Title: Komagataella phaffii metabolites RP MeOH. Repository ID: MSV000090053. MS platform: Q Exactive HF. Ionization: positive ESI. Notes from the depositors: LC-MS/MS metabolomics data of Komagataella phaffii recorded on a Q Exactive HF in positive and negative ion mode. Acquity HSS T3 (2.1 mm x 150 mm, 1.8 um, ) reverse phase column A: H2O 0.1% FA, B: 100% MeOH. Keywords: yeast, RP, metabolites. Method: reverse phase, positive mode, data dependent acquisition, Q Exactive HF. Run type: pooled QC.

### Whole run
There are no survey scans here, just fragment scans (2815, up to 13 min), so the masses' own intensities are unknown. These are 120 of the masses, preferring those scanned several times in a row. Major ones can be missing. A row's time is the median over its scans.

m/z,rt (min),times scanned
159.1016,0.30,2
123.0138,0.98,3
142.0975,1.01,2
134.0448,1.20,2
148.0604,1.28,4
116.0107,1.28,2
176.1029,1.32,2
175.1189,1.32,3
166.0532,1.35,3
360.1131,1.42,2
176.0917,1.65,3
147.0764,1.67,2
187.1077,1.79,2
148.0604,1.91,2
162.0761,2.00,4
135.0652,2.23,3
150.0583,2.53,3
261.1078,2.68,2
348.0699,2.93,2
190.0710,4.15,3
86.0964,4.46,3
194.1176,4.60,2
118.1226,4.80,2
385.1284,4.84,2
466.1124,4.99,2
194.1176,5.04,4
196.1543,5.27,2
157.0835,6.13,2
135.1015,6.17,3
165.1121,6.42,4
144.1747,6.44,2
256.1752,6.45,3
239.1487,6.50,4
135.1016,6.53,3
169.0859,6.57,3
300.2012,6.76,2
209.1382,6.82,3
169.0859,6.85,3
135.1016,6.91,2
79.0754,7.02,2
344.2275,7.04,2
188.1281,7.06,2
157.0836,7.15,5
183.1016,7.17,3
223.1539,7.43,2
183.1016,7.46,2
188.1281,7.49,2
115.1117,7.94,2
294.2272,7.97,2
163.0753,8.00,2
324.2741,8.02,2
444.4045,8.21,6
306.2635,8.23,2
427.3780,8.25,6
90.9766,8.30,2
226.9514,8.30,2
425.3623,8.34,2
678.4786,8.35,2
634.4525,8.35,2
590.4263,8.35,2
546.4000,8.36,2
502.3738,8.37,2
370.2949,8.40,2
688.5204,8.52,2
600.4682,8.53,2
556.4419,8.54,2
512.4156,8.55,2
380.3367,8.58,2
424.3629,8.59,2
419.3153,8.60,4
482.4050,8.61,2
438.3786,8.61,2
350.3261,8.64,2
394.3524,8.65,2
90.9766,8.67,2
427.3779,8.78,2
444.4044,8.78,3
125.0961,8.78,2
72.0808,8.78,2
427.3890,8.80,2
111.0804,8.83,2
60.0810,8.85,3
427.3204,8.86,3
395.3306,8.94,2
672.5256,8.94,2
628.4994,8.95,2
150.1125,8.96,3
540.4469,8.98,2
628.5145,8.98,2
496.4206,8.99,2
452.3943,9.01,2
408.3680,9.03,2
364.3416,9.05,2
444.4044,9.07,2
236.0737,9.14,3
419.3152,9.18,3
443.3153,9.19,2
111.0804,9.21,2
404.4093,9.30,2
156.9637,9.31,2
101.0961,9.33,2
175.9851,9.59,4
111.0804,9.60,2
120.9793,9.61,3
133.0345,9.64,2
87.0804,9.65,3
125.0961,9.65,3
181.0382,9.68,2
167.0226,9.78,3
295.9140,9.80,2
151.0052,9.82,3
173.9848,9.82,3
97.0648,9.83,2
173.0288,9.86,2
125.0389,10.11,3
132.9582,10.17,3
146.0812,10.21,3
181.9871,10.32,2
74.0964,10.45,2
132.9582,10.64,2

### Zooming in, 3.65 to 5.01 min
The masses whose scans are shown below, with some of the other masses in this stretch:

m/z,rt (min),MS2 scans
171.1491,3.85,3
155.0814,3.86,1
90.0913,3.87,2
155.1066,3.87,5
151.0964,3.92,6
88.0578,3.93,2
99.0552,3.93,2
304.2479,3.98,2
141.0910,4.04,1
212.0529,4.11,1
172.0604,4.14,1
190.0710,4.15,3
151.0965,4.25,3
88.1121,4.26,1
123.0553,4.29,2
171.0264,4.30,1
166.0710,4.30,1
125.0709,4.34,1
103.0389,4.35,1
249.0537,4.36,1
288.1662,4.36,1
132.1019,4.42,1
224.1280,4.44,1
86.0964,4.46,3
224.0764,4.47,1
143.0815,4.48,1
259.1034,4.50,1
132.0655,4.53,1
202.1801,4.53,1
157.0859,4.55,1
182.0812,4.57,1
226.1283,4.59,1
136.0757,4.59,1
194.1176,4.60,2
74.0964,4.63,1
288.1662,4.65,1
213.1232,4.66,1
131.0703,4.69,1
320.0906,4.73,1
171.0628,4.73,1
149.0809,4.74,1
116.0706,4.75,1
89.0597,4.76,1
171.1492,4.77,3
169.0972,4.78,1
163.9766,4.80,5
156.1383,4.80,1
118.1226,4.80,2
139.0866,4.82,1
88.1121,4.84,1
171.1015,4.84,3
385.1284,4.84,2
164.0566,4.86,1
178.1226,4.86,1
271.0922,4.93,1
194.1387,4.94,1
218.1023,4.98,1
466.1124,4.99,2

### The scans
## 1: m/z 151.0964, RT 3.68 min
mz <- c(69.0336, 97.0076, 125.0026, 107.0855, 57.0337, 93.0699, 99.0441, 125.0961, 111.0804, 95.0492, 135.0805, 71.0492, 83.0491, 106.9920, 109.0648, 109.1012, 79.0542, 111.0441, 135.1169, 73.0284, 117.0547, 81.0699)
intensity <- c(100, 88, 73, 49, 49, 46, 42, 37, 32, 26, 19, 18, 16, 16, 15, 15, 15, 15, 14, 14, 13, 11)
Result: C6H15O4+; most likely C6H14O4 as [M+H]+. No structure assigned. Some main peaks are unassigned, so the spectrum may be mixed.

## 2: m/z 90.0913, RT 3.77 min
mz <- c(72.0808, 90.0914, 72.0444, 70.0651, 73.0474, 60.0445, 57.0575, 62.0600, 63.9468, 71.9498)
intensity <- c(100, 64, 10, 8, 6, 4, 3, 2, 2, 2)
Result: Tentatively Dimethylethanolamine, CN(C)CCO or a related isomer (C4H11NO, [M+H]+).
Possible structures for C4H11NO [M+H]+ (probability):
- Dimethylethanolamine, CN(C)CCO (0.47)
- other (0.53)
Peaks:
- 72.0808 C4H10N+ loss of H2O
- 90.0914 precursor

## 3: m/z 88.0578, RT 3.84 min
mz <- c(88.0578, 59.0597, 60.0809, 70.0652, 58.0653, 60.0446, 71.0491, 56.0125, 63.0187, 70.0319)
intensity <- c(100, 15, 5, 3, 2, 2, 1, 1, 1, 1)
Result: Not annotated.

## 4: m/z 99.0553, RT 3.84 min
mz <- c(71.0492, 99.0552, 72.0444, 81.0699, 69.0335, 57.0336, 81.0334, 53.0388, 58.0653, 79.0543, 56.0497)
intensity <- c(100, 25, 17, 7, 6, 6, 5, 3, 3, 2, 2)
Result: C4H7N2O+; most likely C4H6N2O as [M+H]+. No structure assigned.

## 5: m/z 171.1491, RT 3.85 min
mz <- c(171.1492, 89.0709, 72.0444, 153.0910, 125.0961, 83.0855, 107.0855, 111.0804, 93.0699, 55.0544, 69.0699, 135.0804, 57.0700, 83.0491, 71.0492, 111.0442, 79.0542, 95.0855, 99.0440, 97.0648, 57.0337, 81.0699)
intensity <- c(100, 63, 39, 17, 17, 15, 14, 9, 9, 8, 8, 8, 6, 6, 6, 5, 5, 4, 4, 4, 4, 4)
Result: Best ion formula, uncertain: C9H19N2O+. The call may need more than this one scan.
Possible structures for C9H18N2O [M+H]+ (probability):
- 3-Cyclohexyl-1,1-dimethylurea, CN(C)C(=O)NC1CCCCC1 (0.14)
- other (0.86)
Peaks:
- 55.0544 C4H7+
- 57.0337 C3H5O+
- 57.0700 C4H9+
- 69.0699 C5H9+
- 71.0492 C4H7O+
- 72.0444 C3H6NO+ loss of C6H13N
- 79.0542 C6H7+
- 81.0699 C6H9+ loss of C3H10N2O
- 83.0491 C5H7O+ loss of C4H12N2
- 83.0855 C6H11+ loss of C3H8N2O
- 89.0709 C3H9N2O+ loss of C6H10
- 93.0699 C7H9+
- 95.0855 C7H11+ loss of C2H8N2O
- 97.0648 C6H9O+ loss of C3H10N2
- 107.0855 C8H11+
- 111.0804 C7H11O+ loss of C2H8N2
- 125.0961 C8H13O+ loss of CH6N2
- 171.1492 precursor

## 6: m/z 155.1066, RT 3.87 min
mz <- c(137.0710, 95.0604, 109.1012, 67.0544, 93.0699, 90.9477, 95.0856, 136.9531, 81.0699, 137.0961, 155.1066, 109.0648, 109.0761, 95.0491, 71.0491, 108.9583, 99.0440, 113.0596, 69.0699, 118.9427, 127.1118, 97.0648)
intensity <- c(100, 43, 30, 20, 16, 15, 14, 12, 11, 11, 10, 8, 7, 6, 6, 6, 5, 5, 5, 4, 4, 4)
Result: Composition C9H15O2+; not identified further. Some main peaks are unassigned, so the spectrum may be mixed.

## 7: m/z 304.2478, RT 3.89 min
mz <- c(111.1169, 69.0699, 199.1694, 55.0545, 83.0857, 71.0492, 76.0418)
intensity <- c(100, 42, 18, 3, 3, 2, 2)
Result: [M+NH4]+ of C16H30O4; probably 2,2,4-Trimethyl-1,3-pentadienol diisobutyrate, CC(C)C(=O)OCC(C)(C)C(OC(=O)C(C)C)C(C)C or a near isomer.
Possible structures for C16H30O4 [M+NH4]+ (probability):
- 2,2,4-Trimethyl-1,3-pentadienol diisobutyrate, CC(C)C(=O)OCC(C)(C)C(OC(=O)C(C)C)C(C)C (0.45)
- other (0.55)
Peaks:
- 69.0699 C5H9+
- 111.1169 C8H15+
- 199.1694 C12H23O2+

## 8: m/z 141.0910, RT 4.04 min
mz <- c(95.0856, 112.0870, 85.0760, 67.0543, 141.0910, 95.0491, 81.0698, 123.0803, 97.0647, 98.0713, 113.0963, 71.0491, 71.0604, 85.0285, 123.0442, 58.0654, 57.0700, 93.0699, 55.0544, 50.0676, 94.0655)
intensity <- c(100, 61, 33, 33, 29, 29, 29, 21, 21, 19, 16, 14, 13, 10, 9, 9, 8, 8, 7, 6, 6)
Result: C8H13O2+; most likely C8H12O2 as [M+H]+. No structure assigned.
Peaks:
- 55.0544 C4H7+ loss of C4H6O2
- 57.0700 C4H9+ loss of C4H4O2
- 67.0543 C5H7+ loss of C3H6O2
- 71.0491 C4H7O+ loss of C4H6O
- 81.0698 C6H9+ loss of C2H4O2
- 85.0285 C4H5O2+ loss of C4H8
- 93.0699 C7H9+ loss of CH4O2
- 95.0491 C6H7O+ loss of C2H6O
- 95.0856 C7H11+ loss of CH2O2
- 97.0647 C6H9O+ loss of C2H4O
- 113.0963 C7H13O+ loss of CO
- 123.0803 C8H11O+ loss of H2O
- 141.0910 precursor

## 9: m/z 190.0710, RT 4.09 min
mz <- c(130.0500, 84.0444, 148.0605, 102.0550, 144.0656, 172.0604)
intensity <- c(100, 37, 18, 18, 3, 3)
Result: C7H11NO5, seen as [M+H]+. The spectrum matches N-acetyl-dl-glutamic acid, CC(=O)NC(CCC(=O)O)C(=O)O (MSI level 2).
Peaks:
- 84.0444 C4H6NO+
- 102.0550 C4H8NO2+ loss of C3H4O3
- 130.0500 C5H8NO3+ (*CC(NC(C)=O)C(=O)O)
- 144.0656 C6H10NO3+ loss of CH2O2
- 148.0605 C5H10NO4+ loss of C2H2O
- 172.0604 C7H10NO4+ loss of H2O

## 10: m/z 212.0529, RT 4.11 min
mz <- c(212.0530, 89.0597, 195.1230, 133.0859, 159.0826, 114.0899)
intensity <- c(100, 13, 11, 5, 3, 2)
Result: Comes out with scan 9, and the two masses fit one molecule, C7H11NO5, as [M+H]+ there and [M+Na]+ here. So this ion is probably C7H11NNaO5+.

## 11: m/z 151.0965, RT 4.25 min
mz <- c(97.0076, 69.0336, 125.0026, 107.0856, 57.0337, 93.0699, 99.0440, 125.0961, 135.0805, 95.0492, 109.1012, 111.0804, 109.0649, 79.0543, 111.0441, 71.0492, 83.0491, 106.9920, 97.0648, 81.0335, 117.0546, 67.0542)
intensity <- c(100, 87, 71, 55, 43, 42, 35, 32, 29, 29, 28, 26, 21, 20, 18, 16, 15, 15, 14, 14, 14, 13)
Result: C6H15O4+; most likely C6H14O4 as [M+H]+. No structure assigned. Some main peaks are unassigned, so the spectrum may be mixed.

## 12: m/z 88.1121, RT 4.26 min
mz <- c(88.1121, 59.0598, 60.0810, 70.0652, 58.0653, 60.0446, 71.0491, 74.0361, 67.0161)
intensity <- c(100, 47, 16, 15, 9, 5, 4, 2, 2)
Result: C5H14N+; most likely C5H13N as [M+H]+. No structure assigned.

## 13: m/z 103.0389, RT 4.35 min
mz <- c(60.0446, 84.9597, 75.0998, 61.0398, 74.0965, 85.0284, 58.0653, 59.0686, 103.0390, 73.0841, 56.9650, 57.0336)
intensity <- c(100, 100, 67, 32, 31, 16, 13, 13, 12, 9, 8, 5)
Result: C4H7O3+; most likely C4H6O3 as [M+H]+. No structure assigned.

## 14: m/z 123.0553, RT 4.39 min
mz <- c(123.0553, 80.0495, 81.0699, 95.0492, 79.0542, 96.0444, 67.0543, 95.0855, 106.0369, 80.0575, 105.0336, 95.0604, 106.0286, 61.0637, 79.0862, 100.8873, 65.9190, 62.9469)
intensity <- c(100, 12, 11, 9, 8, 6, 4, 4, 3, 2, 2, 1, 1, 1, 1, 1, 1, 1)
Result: C6H7N2O+; most likely C6H6N2O as [M+H]+. No structure assigned.

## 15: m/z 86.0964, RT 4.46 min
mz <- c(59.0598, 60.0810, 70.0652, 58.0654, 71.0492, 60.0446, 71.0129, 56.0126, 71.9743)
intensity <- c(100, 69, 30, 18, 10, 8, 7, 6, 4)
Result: C5H12N+; most likely C5H11N as [M+H]+. No structure assigned. This scan alone may not settle the call.
Peaks:
- 58.0654 C3H8N+ loss of C2H4
- 60.0810 C3H10N+ loss of C2H2
- 70.0652 C4H8N+ loss of CH4

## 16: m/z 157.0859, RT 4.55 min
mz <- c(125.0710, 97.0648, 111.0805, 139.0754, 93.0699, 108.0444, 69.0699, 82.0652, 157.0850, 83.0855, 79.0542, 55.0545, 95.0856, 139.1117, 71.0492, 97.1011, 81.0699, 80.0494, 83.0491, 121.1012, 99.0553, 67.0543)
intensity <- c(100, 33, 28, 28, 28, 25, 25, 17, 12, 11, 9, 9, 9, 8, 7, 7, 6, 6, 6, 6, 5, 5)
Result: Composition C8H13O3+; not identified further.
Peaks:
- 55.0545 C4H7+
- 67.0543 C5H7+ loss of C3H6O3
- 69.0699 C5H9+ loss of C3H4O3
- 71.0492 C4H7O+ loss of C4H6O2
- 79.0542 C6H7+ loss of C2H6O3
- 81.0699 C6H9+ loss of C2H4O3
- 83.0491 C5H7O+ loss of C3H6O2
- 83.0855 C6H11+ loss of C2H2O3
- 93.0699 C7H9+ loss of CH2O2 + H2O
- 95.0856 C7H11+ loss of CH2O3
- 97.0648 C6H9O+ loss of C2H4O2
- 111.0805 C7H11O+ loss of CH2O2
- 139.0754 C8H11O2+ loss of H2O
- 157.0850 precursor

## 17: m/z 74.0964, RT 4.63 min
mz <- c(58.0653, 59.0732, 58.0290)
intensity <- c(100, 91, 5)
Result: C4H12N+; most likely C4H11N as [M+H]+. No structure assigned.
Peaks:
- 58.0653 C3H8N+ loss of CH4

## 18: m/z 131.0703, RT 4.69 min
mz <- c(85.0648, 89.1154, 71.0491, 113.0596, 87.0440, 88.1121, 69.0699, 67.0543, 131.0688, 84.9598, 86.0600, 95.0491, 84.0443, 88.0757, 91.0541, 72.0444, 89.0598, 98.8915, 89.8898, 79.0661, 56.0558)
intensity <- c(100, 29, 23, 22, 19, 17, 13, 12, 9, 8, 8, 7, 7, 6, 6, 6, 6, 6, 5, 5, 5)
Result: C6H11O3+; most likely C6H10O3 as [M+H]+. No structure assigned.
Peaks:
- 67.0543 C5H7+ loss of CH2O2 + H2O
- 69.0699 C5H9+ loss of CH2O3
- 71.0491 C4H7O+ loss of C2H4O2
- 85.0648 C5H9O+ loss of CH2O2
- 87.0440 C4H7O2+ loss of C2H4O
- 89.0598 C4H9O2+ loss of C2H2O
- 95.0491 C6H7O+ loss of 2 H2O
- 113.0596 C6H9O2+ loss of H2O
- 131.0688 precursor

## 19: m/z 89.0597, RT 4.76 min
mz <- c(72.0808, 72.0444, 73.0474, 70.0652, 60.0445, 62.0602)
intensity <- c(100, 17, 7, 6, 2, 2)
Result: Best ion formula, uncertain: C4H9O2+. May be an in-source fragment. Some main peaks are unassigned, so the spectrum may be mixed.

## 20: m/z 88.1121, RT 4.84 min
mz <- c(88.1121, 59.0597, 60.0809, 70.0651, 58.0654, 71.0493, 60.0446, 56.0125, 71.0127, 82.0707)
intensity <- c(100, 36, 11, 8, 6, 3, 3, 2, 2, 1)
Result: C5H14N+; most likely C5H13N as [M+H]+. No structure assigned.

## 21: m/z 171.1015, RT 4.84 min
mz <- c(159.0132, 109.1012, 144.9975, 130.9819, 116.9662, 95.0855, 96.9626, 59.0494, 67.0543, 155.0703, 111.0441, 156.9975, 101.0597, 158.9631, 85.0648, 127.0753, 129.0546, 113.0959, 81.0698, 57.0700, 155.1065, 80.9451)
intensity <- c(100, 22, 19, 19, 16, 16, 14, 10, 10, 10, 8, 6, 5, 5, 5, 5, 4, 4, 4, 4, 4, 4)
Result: C9H15O3+; most likely C9H14O3 as [M+H]+. No structure assigned. Some main peaks are unassigned, so the spectrum may be mixed.

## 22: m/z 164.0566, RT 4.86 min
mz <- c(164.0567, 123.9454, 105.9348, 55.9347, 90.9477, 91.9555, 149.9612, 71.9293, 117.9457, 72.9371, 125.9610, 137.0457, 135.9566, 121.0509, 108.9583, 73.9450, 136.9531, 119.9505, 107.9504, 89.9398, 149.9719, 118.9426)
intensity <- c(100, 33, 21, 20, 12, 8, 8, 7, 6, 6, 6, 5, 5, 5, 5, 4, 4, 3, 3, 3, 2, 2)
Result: Best ion formula, uncertain: C6H6N5O+. The call may need more than this one scan.

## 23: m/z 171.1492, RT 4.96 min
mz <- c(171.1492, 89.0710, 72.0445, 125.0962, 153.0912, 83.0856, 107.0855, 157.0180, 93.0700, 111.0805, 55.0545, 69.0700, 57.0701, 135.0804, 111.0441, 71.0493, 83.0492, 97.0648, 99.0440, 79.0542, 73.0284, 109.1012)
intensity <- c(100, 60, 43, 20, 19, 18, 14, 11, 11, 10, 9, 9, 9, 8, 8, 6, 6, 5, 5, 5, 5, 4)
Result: [M+H]+ of C9H18N2O; best candidate, uncertain: 3-Cyclohexyl-1,1-dimethylurea, CN(C)C(=O)NC1CCCCC1.
Possible structures for C9H18N2O [M+H]+ (probability):
- 3-Cyclohexyl-1,1-dimethylurea, CN(C)C(=O)NC1CCCCC1 (0.52)
- other (0.48)
Peaks:
- 55.0545 C4H7+
- 57.0701 C4H9+
- 69.0700 C5H9+
- 71.0493 C4H7O+
- 72.0445 C3H6NO+ loss of C6H13N
- 79.0542 C6H7+
- 83.0492 C5H7O+ loss of C4H12N2
- 83.0856 C6H11+ loss of C3H8N2O
- 89.0710 C3H9N2O+ loss of C6H10
- 93.0700 C7H9+
- 97.0648 C6H9O+ loss of C3H10N2
- 107.0855 C8H11+
- 109.1012 C8H13+ loss of CH6N2O
- 111.0805 C7H11O+ loss of C2H8N2
- 125.0962 C8H13O+ loss of CH6N2
- 171.1492 precursor

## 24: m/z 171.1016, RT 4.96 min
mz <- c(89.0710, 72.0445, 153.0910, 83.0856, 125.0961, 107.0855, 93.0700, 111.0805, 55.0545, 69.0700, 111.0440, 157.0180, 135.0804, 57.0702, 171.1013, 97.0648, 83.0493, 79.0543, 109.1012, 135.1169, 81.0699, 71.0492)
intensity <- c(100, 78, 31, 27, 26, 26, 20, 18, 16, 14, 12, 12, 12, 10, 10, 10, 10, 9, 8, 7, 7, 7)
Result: C9H15O3+; most likely C9H14O3 as [M+H]+. No structure assigned.
Peaks:
- 55.0545 C4H7+
- 57.0702 C4H9+
- 69.0700 C5H9+
- 71.0492 C4H7O+
- 79.0543 C6H7+ loss of C3H8O3
- 81.0699 C6H9+ loss of C3H6O3
- 83.0493 C5H7O+ loss of C4H8O2
- 83.0856 C6H11+ loss of C3H4O3
- 93.0700 C7H9+ loss of C2H6O3
- 97.0648 C6H9O+ loss of C3H6O2
- 107.0855 C8H11+ loss of CH2O2 + H2O
- 109.1012 C8H13+ loss of CH2O3
- 111.0440 C6H7O2+ loss of C3H8O
- 111.0805 C7H11O+ loss of C2H4O2
- 125.0961 C8H13O+ loss of CH2O2
- 135.0804 C9H11O+ loss of 2 H2O
- 153.0910 C9H13O2+ loss of H2O
- 171.1013 precursor

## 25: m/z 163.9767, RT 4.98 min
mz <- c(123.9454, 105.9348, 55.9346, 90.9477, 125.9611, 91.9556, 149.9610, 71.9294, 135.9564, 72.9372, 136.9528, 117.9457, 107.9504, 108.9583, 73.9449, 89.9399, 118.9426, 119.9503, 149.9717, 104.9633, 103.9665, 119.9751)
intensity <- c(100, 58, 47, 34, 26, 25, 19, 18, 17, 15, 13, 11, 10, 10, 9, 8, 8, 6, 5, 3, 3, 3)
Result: Likely inorganic or metal-containing ion.

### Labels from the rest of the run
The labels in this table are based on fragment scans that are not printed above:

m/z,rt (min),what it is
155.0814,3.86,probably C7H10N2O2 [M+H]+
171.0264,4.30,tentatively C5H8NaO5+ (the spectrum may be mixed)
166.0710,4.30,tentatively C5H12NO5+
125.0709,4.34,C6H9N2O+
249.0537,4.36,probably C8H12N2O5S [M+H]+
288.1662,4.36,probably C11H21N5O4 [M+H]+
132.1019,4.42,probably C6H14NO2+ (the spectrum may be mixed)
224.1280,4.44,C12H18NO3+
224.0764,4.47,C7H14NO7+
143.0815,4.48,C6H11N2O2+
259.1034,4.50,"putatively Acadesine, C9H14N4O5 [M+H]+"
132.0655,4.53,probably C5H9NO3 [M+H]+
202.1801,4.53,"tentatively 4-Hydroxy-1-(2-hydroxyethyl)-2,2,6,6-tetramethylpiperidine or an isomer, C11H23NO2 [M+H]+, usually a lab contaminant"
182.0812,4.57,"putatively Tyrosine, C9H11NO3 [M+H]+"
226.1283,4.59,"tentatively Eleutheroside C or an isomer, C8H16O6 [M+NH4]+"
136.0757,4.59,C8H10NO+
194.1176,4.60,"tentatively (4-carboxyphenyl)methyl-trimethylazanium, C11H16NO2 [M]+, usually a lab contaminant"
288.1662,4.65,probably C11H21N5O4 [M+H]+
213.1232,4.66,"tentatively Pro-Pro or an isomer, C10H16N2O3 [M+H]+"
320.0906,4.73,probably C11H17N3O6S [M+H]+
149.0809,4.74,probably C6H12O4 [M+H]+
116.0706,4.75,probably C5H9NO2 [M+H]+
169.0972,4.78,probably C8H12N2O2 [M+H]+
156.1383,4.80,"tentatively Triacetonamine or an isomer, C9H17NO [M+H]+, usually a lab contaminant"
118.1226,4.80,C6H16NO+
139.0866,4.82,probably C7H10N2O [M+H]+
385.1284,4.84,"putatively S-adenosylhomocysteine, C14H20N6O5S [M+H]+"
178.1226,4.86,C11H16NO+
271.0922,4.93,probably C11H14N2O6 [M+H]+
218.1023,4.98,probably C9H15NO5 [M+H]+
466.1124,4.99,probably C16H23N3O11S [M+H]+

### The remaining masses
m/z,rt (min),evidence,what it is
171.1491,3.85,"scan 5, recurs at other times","tentatively C9H19N2O+ (perhaps background, or a peak's tail)"
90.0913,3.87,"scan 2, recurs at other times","tentatively Dimethylethanolamine or an isomer, C4H11NO [M+H]+ (perhaps background, or a peak's tail)"
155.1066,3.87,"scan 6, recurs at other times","probably C9H15O2+ (the spectrum may be mixed) (perhaps background, or a peak's tail)"
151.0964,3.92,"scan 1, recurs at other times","probably C6H14O4 [M+H]+ (the spectrum may be mixed) (perhaps background, or a peak's tail)"
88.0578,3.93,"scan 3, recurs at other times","no label (perhaps background, or a peak's tail)"
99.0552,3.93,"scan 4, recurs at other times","probably C4H6N2O [M+H]+ (perhaps background, or a peak's tail)"
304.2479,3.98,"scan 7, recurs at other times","likely 2,2,4-Trimethyl-1,3-pentadienol diisobutyrate or an isomer, C16H30O4 [M+NH4]+, usually a lab contaminant (perhaps background, or a peak's tail)"
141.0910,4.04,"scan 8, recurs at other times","probably C8H12O2 [M+H]+ (perhaps background, or a peak's tail)"
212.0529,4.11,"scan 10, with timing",probably [M+Na]+ of the molecule that gives 190.0710 (putatively N-acetyl-dl-glutamic acid)
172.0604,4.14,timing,probably [M+H-H2O]+ of the molecule that gives 190.0710 (putatively N-acetyl-dl-glutamic acid)
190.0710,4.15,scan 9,"putatively N-acetyl-dl-glutamic acid, C7H11NO5 [M+H]+"
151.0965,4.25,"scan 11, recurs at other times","probably C6H14O4 [M+H]+ (the spectrum may be mixed) (perhaps background, or a peak's tail)"
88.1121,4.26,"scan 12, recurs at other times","probably C5H13N [M+H]+ (perhaps background, or a peak's tail)"
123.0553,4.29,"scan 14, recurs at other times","probably C6H6N2O [M+H]+ (perhaps background, or a peak's tail)"
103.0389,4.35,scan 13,probably C4H6O3 [M+H]+
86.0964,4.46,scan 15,probably C5H11N [M+H]+
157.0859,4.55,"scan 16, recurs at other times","C8H13O3+ (perhaps background, or a peak's tail)"
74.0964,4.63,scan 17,probably C4H11N [M+H]+
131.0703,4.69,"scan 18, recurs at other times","probably C6H10O3 [M+H]+ (perhaps background, or a peak's tail)"
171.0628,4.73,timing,probably [M+Na]+ of the molecule that gives 149.0809 (C6H12O4)
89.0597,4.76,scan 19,tentatively C4H9O2+ (the spectrum may be mixed)
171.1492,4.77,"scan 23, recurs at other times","tentatively 3-Cyclohexyl-1,1-dimethylurea, C9H18N2O [M+H]+ (perhaps background, or a peak's tail)"
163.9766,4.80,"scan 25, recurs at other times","probably an inorganic or metal-containing ion (perhaps background, or a peak's tail)"
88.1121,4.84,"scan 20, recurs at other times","probably C5H13N [M+H]+ (perhaps background, or a peak's tail)"
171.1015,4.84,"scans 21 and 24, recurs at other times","probably C9H14O3 [M+H]+ (the spectrum may be mixed) (perhaps background, or a peak's tail)"
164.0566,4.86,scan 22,tentatively C6H6N5O+
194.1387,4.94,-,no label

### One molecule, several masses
- At 4.15 min, 3 masses probably come from one molecule, putatively N-acetyl-dl-glutamic acid (C7H11NO5): 190.0710 [M+H]+, 212.0529 [M+Na]+ and 172.0604 [M+H-H2O]+.
- At 4.74 min, 2 masses probably come from one molecule, C6H12O4: 149.0809 [M+H]+ and 171.0628 [M+Na]+.